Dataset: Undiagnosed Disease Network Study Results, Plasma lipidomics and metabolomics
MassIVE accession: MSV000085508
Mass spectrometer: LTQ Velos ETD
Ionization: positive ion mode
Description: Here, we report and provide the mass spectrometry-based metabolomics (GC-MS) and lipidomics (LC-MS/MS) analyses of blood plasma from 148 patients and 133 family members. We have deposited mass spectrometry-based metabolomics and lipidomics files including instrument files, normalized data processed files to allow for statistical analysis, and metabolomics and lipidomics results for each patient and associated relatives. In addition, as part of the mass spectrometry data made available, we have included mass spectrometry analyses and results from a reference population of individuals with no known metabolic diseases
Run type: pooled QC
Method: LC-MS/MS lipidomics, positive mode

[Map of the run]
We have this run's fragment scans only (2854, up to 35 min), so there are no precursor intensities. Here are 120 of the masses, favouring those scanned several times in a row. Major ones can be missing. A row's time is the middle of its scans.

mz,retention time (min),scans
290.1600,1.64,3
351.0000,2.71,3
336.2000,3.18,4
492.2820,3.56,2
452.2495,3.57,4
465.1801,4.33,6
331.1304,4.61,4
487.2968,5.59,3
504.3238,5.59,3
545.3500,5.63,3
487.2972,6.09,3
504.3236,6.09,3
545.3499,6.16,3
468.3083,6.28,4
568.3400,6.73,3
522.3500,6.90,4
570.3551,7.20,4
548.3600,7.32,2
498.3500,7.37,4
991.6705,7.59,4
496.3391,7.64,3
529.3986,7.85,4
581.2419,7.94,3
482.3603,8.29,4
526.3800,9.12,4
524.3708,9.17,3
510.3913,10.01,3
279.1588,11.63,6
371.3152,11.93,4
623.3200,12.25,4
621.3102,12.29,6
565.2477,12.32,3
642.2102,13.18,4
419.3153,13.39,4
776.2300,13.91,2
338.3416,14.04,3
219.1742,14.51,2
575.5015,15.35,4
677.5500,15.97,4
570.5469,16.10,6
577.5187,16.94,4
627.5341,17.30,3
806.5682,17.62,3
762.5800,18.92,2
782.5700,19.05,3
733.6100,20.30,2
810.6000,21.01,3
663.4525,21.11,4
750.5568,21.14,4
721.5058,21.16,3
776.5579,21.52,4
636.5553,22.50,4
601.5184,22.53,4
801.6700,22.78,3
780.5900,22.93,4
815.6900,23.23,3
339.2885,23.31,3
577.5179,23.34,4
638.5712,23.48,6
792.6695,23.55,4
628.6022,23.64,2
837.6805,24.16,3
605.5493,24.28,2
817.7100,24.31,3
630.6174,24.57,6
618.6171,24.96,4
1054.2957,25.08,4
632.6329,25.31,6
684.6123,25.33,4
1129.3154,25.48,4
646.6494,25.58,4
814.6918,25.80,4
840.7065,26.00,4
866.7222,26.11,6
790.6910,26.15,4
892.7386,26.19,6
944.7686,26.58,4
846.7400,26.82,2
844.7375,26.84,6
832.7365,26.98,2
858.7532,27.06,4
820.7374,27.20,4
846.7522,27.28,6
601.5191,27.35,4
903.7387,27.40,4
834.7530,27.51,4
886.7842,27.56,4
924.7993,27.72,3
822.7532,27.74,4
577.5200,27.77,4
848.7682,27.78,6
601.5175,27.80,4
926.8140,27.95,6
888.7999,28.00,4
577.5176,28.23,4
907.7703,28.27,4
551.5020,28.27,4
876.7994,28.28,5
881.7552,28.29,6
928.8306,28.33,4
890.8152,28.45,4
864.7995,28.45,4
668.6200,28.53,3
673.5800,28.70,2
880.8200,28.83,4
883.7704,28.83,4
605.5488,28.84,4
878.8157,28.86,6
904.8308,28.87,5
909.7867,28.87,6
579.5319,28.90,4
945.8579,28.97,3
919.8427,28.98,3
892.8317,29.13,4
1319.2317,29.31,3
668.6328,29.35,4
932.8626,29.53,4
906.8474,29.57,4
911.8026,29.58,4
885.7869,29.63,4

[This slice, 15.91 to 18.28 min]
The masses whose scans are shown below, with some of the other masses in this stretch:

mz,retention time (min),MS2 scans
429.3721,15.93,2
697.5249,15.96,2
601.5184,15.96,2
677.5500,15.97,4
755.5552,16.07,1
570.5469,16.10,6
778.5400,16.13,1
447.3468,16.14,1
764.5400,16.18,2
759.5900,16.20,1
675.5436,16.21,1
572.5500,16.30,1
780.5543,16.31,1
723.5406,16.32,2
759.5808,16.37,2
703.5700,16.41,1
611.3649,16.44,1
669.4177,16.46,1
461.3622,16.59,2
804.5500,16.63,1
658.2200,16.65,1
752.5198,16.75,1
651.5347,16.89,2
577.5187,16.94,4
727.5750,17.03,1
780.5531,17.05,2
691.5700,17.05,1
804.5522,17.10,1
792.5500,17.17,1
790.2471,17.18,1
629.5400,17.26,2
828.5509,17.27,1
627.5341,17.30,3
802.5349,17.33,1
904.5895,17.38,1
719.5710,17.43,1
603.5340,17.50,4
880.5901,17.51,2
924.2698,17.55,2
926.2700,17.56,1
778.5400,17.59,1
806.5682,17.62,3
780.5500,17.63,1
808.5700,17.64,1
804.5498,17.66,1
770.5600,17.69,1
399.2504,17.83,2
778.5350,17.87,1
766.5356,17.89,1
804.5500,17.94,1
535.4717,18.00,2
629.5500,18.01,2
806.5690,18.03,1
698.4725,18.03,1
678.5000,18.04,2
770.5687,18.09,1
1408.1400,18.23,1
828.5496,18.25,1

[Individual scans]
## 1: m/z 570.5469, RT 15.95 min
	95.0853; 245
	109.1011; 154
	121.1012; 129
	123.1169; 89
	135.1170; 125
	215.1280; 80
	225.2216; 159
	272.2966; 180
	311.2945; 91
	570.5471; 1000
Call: By mass alone: 135.1170 C10H15+, 123.1169 C9H15+, 121.1012 C9H13+, 109.1011 C8H13+, 95.0853 C7H11+.

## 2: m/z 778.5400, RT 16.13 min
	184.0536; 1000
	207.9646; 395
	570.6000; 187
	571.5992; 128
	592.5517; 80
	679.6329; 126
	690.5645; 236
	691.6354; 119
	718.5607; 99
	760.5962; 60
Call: Best ion formula, uncertain: C44H77NO8P+. A better scan would help confirm this.

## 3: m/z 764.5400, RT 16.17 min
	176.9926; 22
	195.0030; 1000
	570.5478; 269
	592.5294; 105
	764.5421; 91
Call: Best ion formula, uncertain: C40H79NO10P+. A better scan would help confirm this. Much of the strong signal is not assigned to this ion.

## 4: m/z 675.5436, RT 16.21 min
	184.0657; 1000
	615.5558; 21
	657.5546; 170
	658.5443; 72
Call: Best ion formula, uncertain: C37H76N2O6P+. A better scan would help confirm this. Confidence 0.80.

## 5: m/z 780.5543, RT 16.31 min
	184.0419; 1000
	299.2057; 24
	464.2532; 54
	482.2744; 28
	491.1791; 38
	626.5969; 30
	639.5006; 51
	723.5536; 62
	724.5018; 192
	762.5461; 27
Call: Best ion formula, uncertain: C44H79NO8P+. A better scan would help confirm this.

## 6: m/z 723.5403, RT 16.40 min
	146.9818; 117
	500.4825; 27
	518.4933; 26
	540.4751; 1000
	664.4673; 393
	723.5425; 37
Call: A weak lead: SM 34:2;O2, C39H77N2O6P, [M+Na]+. Confidence 0.55.
Peaks:
m/z 146.9818 C2H5NaO4P+
m/z 540.4751 C34H63NNaO2+
m/z 664.4673 C36H68NNaO6P+
m/z 723.5425 C39H77N2NaO6P+ precursor

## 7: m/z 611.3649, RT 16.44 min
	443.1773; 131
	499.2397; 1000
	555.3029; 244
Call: Best ion formula, uncertain: C40H52O3P+. Confidence 0.66. Likely class: Benzene and substituted derivatives.
Peaks:
m/z 443.1773 C28H28O3P+
m/z 499.2397 C32H36O3P+
m/z 555.3029 C36H44O3P+
Chance of each structure for C40H51O3P [M+H]+:
CC(C)(C)c1ccc(OP(Oc2ccc(-c3ccccc3)cc2)Oc2ccc(C(C)(C)C)cc2C(C)(C)C)c(C(C)(C)C)c1 (in silico) (10%)
something else (90%)

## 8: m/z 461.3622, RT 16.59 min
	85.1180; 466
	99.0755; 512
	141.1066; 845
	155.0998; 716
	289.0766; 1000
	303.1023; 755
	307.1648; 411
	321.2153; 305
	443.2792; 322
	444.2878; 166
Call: Ion formula C29H49O4+; adduct and structure open. A better scan would help confirm this. Much of the strong signal is not assigned to this ion.

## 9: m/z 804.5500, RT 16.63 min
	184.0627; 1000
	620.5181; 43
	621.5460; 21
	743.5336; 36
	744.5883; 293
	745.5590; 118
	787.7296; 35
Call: Best ion formula, uncertain: C46H79NO8P+. A better scan would help confirm this. Much of the strong signal is not assigned to this ion.

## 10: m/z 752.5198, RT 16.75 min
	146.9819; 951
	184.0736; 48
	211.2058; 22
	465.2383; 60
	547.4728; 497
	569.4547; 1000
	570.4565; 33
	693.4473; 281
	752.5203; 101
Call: Ion C40H76NNaO8P+, likely [M+Na]+ of C40H76NO8P; structure open. Confidence 0.99.
Peaks:
m/z 146.9819 C2H5NaO4P+
m/z 465.2383 C23H39NaO6P+
m/z 547.4728 C35H63O4+
m/z 693.4473 C37H67NaO8P+
m/z 752.5203 C40H76NNaO8P+ precursor

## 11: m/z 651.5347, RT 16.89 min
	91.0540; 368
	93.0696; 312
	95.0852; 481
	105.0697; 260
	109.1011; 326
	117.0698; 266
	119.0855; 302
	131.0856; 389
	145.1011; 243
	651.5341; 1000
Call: Ion C43H71O4+, likely [M+H-H2O]+ of C43H72O5; structure open. Confidence 0.95. Likely class: Glycerolipids.
Peaks:
m/z 91.0540 C7H7+
m/z 93.0696 C7H9+
m/z 95.0852 C7H11+
m/z 105.0697 C8H9+
m/z 109.1011 C8H13+
m/z 117.0698 C9H9+
m/z 119.0855 C9H11+
m/z 131.0856 C10H11+
m/z 145.1011 C11H13+
m/z 651.5341 C43H71O4+ precursor

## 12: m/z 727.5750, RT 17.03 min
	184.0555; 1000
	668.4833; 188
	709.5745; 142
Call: Best ion formula, uncertain: C41H80N2O6P+. A better scan would help confirm this. Much of the strong signal is not assigned to this ion.

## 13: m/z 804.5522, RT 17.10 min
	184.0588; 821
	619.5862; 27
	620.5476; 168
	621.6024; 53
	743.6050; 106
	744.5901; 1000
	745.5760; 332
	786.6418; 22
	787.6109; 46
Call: Best ion formula, uncertain: C44H80NNaO8P+. A better scan would help confirm this.

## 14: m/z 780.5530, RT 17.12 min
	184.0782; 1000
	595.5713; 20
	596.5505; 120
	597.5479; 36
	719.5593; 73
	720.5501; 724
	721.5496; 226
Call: Best ion formula, uncertain: C44H79NO8P+. A better scan would help confirm this.

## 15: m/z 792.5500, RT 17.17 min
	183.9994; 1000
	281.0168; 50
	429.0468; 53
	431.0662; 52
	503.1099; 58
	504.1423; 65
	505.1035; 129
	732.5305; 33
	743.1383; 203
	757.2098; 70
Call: Best ion formula, uncertain: C45H79NO8P+. A better scan would help confirm this.

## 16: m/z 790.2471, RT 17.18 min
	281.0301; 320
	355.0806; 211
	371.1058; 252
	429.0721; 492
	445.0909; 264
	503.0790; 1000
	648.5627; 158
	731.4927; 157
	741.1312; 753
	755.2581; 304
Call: Likely siloxane background ion. A better scan would help confirm this. Confidence 0.93.

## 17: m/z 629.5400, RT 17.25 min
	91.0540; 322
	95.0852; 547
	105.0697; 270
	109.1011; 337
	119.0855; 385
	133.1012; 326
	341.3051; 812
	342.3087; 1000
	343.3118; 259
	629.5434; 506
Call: Best ion formula, uncertain: C41H71O4+. What was isolated is the M+2 isotope of that ion. Confidence 0.80.

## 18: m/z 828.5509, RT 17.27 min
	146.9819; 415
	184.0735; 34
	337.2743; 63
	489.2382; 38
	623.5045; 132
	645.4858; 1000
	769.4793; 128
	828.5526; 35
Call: Ion C46H80NNaO8P+, likely [M+Na]+ of C46H80NO8P; structure open. Confidence 0.99. Likely class: Glycerophospholipids.
Peaks:
m/z 146.9819 C2H5NaO4P+
m/z 337.2743 C21H37O3+
m/z 623.5045 C41H67O4+
m/z 769.4793 C43H71NaO8P+
m/z 828.5526 C46H80NNaO8P+ precursor

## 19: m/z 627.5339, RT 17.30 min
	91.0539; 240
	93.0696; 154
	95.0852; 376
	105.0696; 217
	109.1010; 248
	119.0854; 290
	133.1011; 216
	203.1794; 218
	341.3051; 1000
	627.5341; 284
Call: Best ion formula, uncertain: C41H71O4+.
Peaks:
m/z 91.0539 C7H7+
m/z 93.0696 C7H9+
m/z 95.0852 C7H11+
m/z 105.0696 C8H9+
m/z 109.1010 C8H13+
m/z 119.0854 C9H11+
m/z 133.1011 C10H13+
m/z 203.1794 C15H23+
m/z 341.3051 C21H41O3+
m/z 627.5341 C41H71O4+ precursor

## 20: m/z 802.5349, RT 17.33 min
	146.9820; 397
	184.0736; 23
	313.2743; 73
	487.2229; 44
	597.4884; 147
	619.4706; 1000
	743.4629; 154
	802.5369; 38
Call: Ion C44H78NNaO8P+, likely [M+Na]+ of C44H78NO8P; structure open. Confidence 0.99. Likely class: Glycerophospholipids.
Peaks:
m/z 146.9820 C2H5NaO4P+
m/z 313.2743 C19H37O3+
m/z 487.2229 C25H37NaO6P+
m/z 597.4884 C39H65O4+
m/z 743.4629 C41H69NaO8P+
m/z 802.5369 C44H78NNaO8P+ precursor

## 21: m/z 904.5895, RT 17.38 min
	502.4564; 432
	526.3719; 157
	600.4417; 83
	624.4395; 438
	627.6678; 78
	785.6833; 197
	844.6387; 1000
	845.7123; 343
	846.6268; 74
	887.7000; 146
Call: Best ion formula, uncertain: C47H87NO13P+. Much of the strong signal is not assigned to this ion.

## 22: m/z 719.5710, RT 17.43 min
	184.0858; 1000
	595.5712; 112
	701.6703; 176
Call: Likely the lipid SM 34:1;O3 (C39H79N2O7P, [M+H]+). A better scan would help confirm this. Confidence 0.75.

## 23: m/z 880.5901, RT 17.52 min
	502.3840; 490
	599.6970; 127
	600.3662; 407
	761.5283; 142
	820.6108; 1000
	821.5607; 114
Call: Best ion formula, uncertain: C45H87NO13P+. A better scan would help confirm this.

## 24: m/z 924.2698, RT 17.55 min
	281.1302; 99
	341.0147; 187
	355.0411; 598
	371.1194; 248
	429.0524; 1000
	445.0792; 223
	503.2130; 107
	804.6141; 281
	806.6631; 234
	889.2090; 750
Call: Likely siloxane background ion. A better scan would help confirm this. Confidence 0.93.

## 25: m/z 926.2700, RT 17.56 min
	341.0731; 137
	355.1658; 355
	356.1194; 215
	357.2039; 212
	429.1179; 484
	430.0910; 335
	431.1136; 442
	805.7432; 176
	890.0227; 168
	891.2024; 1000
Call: Likely siloxane background ion. A better scan would help confirm this. Confidence 0.91.

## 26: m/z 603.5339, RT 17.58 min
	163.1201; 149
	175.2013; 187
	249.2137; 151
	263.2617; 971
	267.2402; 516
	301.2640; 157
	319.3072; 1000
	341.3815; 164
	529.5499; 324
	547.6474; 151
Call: Best ion formula, uncertain: C39H71O4+. Much of the strong signal is not assigned to this ion.

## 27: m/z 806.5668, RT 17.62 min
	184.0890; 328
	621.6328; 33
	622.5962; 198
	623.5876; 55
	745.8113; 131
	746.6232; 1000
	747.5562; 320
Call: Best ion formula, uncertain: C46H81NO8P+. Much of the strong signal is not assigned to this ion.

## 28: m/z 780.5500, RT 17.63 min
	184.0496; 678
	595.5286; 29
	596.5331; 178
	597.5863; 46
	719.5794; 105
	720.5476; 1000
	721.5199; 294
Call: Likely the lipid PC 36:5 (C44H78NO8P, [M+H]+). A better scan would help confirm this. Confidence 0.73.
Peaks:
m/z 720.5476 C43H77O6P+•

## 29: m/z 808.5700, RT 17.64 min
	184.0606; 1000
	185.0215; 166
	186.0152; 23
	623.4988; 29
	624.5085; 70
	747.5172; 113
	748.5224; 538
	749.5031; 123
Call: Tentatively CCCCCCCCCCCCCCCC(=O)OCC(COP(=O)([O-])OCC[N+](C)(C)C)OC(=O)CCCCCCCC1OOC(CCCCCCCC)O1 or a related isomer (C42H82NO11P, [M+H]+). A better scan would help confirm this. Confidence 0.52.
Peaks:
m/z 184.0606 C8H10NO4+
m/z 185.0215 C4H10O6P+
m/z 747.5172 C40H76O10P+

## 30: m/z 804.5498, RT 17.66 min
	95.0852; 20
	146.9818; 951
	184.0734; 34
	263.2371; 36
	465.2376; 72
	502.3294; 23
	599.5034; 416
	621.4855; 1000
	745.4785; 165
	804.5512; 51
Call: Ion C44H80NNaO8P+, likely [M+Na]+ of C44H80NO8P; structure open. Confidence 0.94.
Peaks:
m/z 146.9818 C2H5NaO4P+
m/z 465.2376 C23H39NaO6P+
m/z 599.5034 C39H67O4+
m/z 745.4785 C41H71NaO8P+
m/z 804.5512 C44H80NNaO8P+ precursor

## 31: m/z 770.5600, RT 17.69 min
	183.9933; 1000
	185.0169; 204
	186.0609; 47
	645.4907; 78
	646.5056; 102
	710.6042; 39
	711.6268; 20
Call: Best ion formula, uncertain: C43H79NO8P+. What was isolated is the M+2 isotope of that ion.

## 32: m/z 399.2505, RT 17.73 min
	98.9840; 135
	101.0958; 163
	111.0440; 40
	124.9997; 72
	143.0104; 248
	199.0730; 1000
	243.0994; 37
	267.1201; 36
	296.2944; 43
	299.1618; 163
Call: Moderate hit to Tri(butoxyethyl)phosphate, C(CC)COCCOP(=O)(OCCOCCCC)OCCOCCCC; C18H39O7P as [M+H]+. The formula is firmer than the structure.
Peaks:
m/z 124.9997 C2H6O4P+
m/z 143.0104 C2H8O5P+
m/z 199.0730 C6H16O5P+
m/z 243.0994 C8H20O6P+
m/z 299.1618 C12H28O6P+

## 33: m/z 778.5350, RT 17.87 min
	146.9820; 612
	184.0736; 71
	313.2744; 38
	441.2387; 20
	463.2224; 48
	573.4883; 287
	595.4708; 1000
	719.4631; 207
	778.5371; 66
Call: Best ion formula, uncertain: C42H78NNaO8P+. Confidence 0.51.
Peaks:
m/z 146.9820 C2H5NaO4P+
m/z 463.2224 C23H37NaO6P+
m/z 573.4883 C37H65O4+
m/z 719.4631 C39H69NaO8P+
m/z 778.5371 C42H78NNaO8P+ precursor

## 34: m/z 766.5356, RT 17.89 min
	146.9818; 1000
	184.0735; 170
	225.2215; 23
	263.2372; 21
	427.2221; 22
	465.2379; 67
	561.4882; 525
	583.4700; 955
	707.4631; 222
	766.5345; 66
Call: Ion C41H78NNaO8P+, likely [M+Na]+ of C41H78NO8P; structure open. Confidence 0.99. Likely class: Glycerophospholipids.
Peaks:
m/z 146.9818 C2H5NaO4P+
m/z 465.2379 C23H39NaO6P+
m/z 561.4882 C36H65O4+
m/z 707.4631 C38H69NaO8P+
m/z 766.5345 C41H78NNaO8P+ precursor

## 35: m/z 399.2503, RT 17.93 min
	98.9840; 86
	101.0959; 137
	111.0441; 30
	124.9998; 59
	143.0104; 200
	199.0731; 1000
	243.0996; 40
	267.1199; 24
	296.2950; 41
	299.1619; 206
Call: Tentative: Tri(butoxyethyl)phosphate (C18H39O7P, [M+H]+), CCCCOCCOP(=O)(OCCOCCCC)OCCOCCCC, or a close isomer. Class: Organic acids and derivatives > Organic phosphoric acids and derivatives.
Peaks:
m/z 98.9840 H4O4P+
m/z 101.0959 C6H13O+
m/z 124.9998 C2H6O4P+
m/z 143.0104 C2H8O5P+
m/z 199.0731 C6H16O5P+
m/z 243.0996 C8H20O6P+
m/z 299.1619 C12H28O6P+

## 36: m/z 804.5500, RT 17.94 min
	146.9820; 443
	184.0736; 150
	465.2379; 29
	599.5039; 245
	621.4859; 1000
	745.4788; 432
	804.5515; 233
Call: Ion C44H80NNaO8P+, likely [M+Na]+ of C44H80NO8P; structure open. Confidence 0.95. Likely class: Glycerophospholipids.
Peaks:
m/z 146.9820 C2H5NaO4P+
m/z 599.5039 C39H67O4+
m/z 745.4788 C41H71NaO8P+
m/z 804.5515 C44H80NNaO8P+ precursor

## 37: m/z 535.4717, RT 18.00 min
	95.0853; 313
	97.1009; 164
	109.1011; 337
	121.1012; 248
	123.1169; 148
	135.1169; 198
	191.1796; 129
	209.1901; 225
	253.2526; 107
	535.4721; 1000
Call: Ion formula C34H63O4+; adduct and structure open. Confidence 0.95.
Peaks:
m/z 95.0853 C7H11+
m/z 97.1009 C7H13+
m/z 109.1011 C8H13+
m/z 121.1012 C9H13+
m/z 123.1169 C9H15+
m/z 135.1169 C10H15+
m/z 191.1796 C14H23+
m/z 209.1901 C14H25O+
m/z 253.2526 C17H33O+
m/z 535.4721 C34H63O4+ precursor

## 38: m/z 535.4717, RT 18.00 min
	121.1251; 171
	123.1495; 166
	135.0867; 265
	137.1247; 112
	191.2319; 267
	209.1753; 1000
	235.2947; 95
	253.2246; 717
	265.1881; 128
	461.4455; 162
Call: Best ion formula, uncertain: C34H63O4+. A better scan would help confirm this. Much of the strong signal is not assigned to this ion.

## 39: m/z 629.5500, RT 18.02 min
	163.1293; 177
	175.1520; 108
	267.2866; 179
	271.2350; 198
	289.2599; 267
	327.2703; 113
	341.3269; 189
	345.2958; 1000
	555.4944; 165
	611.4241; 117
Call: Best ion formula, uncertain: C41H73O4+. Much of the strong signal is not assigned to this ion.

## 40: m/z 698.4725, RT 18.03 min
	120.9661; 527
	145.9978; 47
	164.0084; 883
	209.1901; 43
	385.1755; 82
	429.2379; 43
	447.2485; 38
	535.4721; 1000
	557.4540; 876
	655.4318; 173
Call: Ion C36H70NNaO8P+, likely [M+Na]+ of C36H70NO8P; structure open. Confidence 0.99. Likely class: Glycerophospholipids.
Peaks:
m/z 145.9978 C2H6NNaO3P+
m/z 164.0084 C2H8NNaO4P+
m/z 209.1901 C14H25O+
m/z 385.1755 C17H31NaO6P+
m/z 429.2379 C20H39NaO6P+
m/z 535.4721 C34H63O4+
m/z 557.4540 C34H62NaO4+
m/z 655.4318 C34H65NaO8P+

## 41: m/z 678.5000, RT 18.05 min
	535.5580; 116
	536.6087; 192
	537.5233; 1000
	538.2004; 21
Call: Best ion formula, uncertain: C44H69ClNO2+. A better scan would help confirm this.

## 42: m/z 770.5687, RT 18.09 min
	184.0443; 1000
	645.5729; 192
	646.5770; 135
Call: Best ion formula, uncertain: C43H81NO8P+.

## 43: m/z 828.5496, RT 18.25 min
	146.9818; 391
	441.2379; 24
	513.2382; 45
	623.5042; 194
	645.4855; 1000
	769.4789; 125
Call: Ion C46H80NNaO8P+, likely [M+Na]+ of C46H80NO8P; structure open. Confidence 0.98. Likely class: Glycerophospholipids.
Peaks:
m/z 146.9818 C2H5NaO4P+
m/z 513.2382 C27H39NaO6P+
m/z 623.5042 C41H67O4+
m/z 769.4789 C43H71NaO8P+

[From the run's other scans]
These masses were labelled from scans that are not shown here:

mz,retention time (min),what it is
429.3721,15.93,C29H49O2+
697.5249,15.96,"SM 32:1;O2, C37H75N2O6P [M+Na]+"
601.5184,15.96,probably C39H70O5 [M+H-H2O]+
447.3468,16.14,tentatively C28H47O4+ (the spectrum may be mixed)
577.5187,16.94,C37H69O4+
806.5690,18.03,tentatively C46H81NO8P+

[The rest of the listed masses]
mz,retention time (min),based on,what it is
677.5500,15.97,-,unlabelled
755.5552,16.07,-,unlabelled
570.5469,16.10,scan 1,unlabelled
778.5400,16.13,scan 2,tentatively C44H77NO8P+
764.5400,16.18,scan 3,tentatively C40H79NO10P+ (the spectrum may be mixed)
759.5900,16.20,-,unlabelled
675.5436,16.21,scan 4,tentatively C37H76N2O6P+
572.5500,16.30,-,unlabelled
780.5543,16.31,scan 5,tentatively C44H79NO8P+
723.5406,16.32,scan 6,"tentatively SM 34:2;O2, C39H77N2O6P [M+Na]+"
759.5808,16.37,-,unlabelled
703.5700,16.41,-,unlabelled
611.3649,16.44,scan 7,tentatively C40H52O3P+
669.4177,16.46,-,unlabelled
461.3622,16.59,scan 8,probably C29H49O4+ (the spectrum may be mixed)
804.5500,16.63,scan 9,tentatively C46H79NO8P+ (the spectrum may be mixed)
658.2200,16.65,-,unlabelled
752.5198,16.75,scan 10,probably C40H76NO8P [M+Na]+
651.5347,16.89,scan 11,probably C43H72O5 [M+H-H2O]+
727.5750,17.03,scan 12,tentatively C41H80N2O6P+ (the spectrum may be mixed)
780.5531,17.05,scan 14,tentatively C44H79NO8P+
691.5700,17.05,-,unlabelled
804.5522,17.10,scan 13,tentatively C44H80NNaO8P+
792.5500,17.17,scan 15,tentatively C45H79NO8P+
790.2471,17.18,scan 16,probably a siloxane background ion
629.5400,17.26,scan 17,perhaps an isotope peak of C41H71O4+
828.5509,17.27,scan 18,probably C46H80NO8P [M+Na]+
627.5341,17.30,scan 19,tentatively C41H71O4+
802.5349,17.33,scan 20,probably C44H78NO8P [M+Na]+
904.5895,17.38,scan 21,tentatively C47H87NO13P+ (the spectrum may be mixed)
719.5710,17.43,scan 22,"likely SM 34:1;O3, C39H79N2O7P [M+H]+"
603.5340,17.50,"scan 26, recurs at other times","tentatively C39H71O4+ (the spectrum may be mixed) (perhaps background, or a peak's tail)"
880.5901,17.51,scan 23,tentatively C45H87NO13P+
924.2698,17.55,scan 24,probably a siloxane background ion
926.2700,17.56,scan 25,probably a siloxane background ion
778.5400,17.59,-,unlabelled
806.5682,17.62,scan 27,tentatively C46H81NO8P+ (the spectrum may be mixed)
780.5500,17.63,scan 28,"likely PC 36:5, C44H78NO8P [M+H]+"
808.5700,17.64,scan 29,"tentatively CCCCCCCCCCCCCCCC(=O)OCC(COP(=O)([O-])OCC[N+](C)(C)C)OC(=O)CCCCCCCC1OOC(CCCCCCCC)O1 or an isomer, C42H82NO11P [M+H]+"
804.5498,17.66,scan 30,probably C44H80NO8P [M+Na]+
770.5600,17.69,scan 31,perhaps an isotope peak of C43H79NO8P+
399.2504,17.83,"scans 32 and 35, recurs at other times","tentatively Tri(butoxyethyl)phosphate or an isomer, C18H39O7P [M+H]+, usually a lab contaminant (perhaps background, or a peak's tail)"
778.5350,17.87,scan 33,tentatively C42H78NNaO8P+
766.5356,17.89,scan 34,probably C41H78NO8P [M+Na]+
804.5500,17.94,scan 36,probably C44H80NO8P [M+Na]+
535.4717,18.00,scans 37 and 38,C34H63O4+
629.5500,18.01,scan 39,tentatively C41H73O4+ (the spectrum may be mixed)
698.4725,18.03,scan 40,probably C36H70NO8P [M+Na]+
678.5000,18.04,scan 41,tentatively C44H69ClNO2+
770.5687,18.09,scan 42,tentatively C43H81NO8P+
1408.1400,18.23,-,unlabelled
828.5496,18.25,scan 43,probably C46H80NO8P [M+Na]+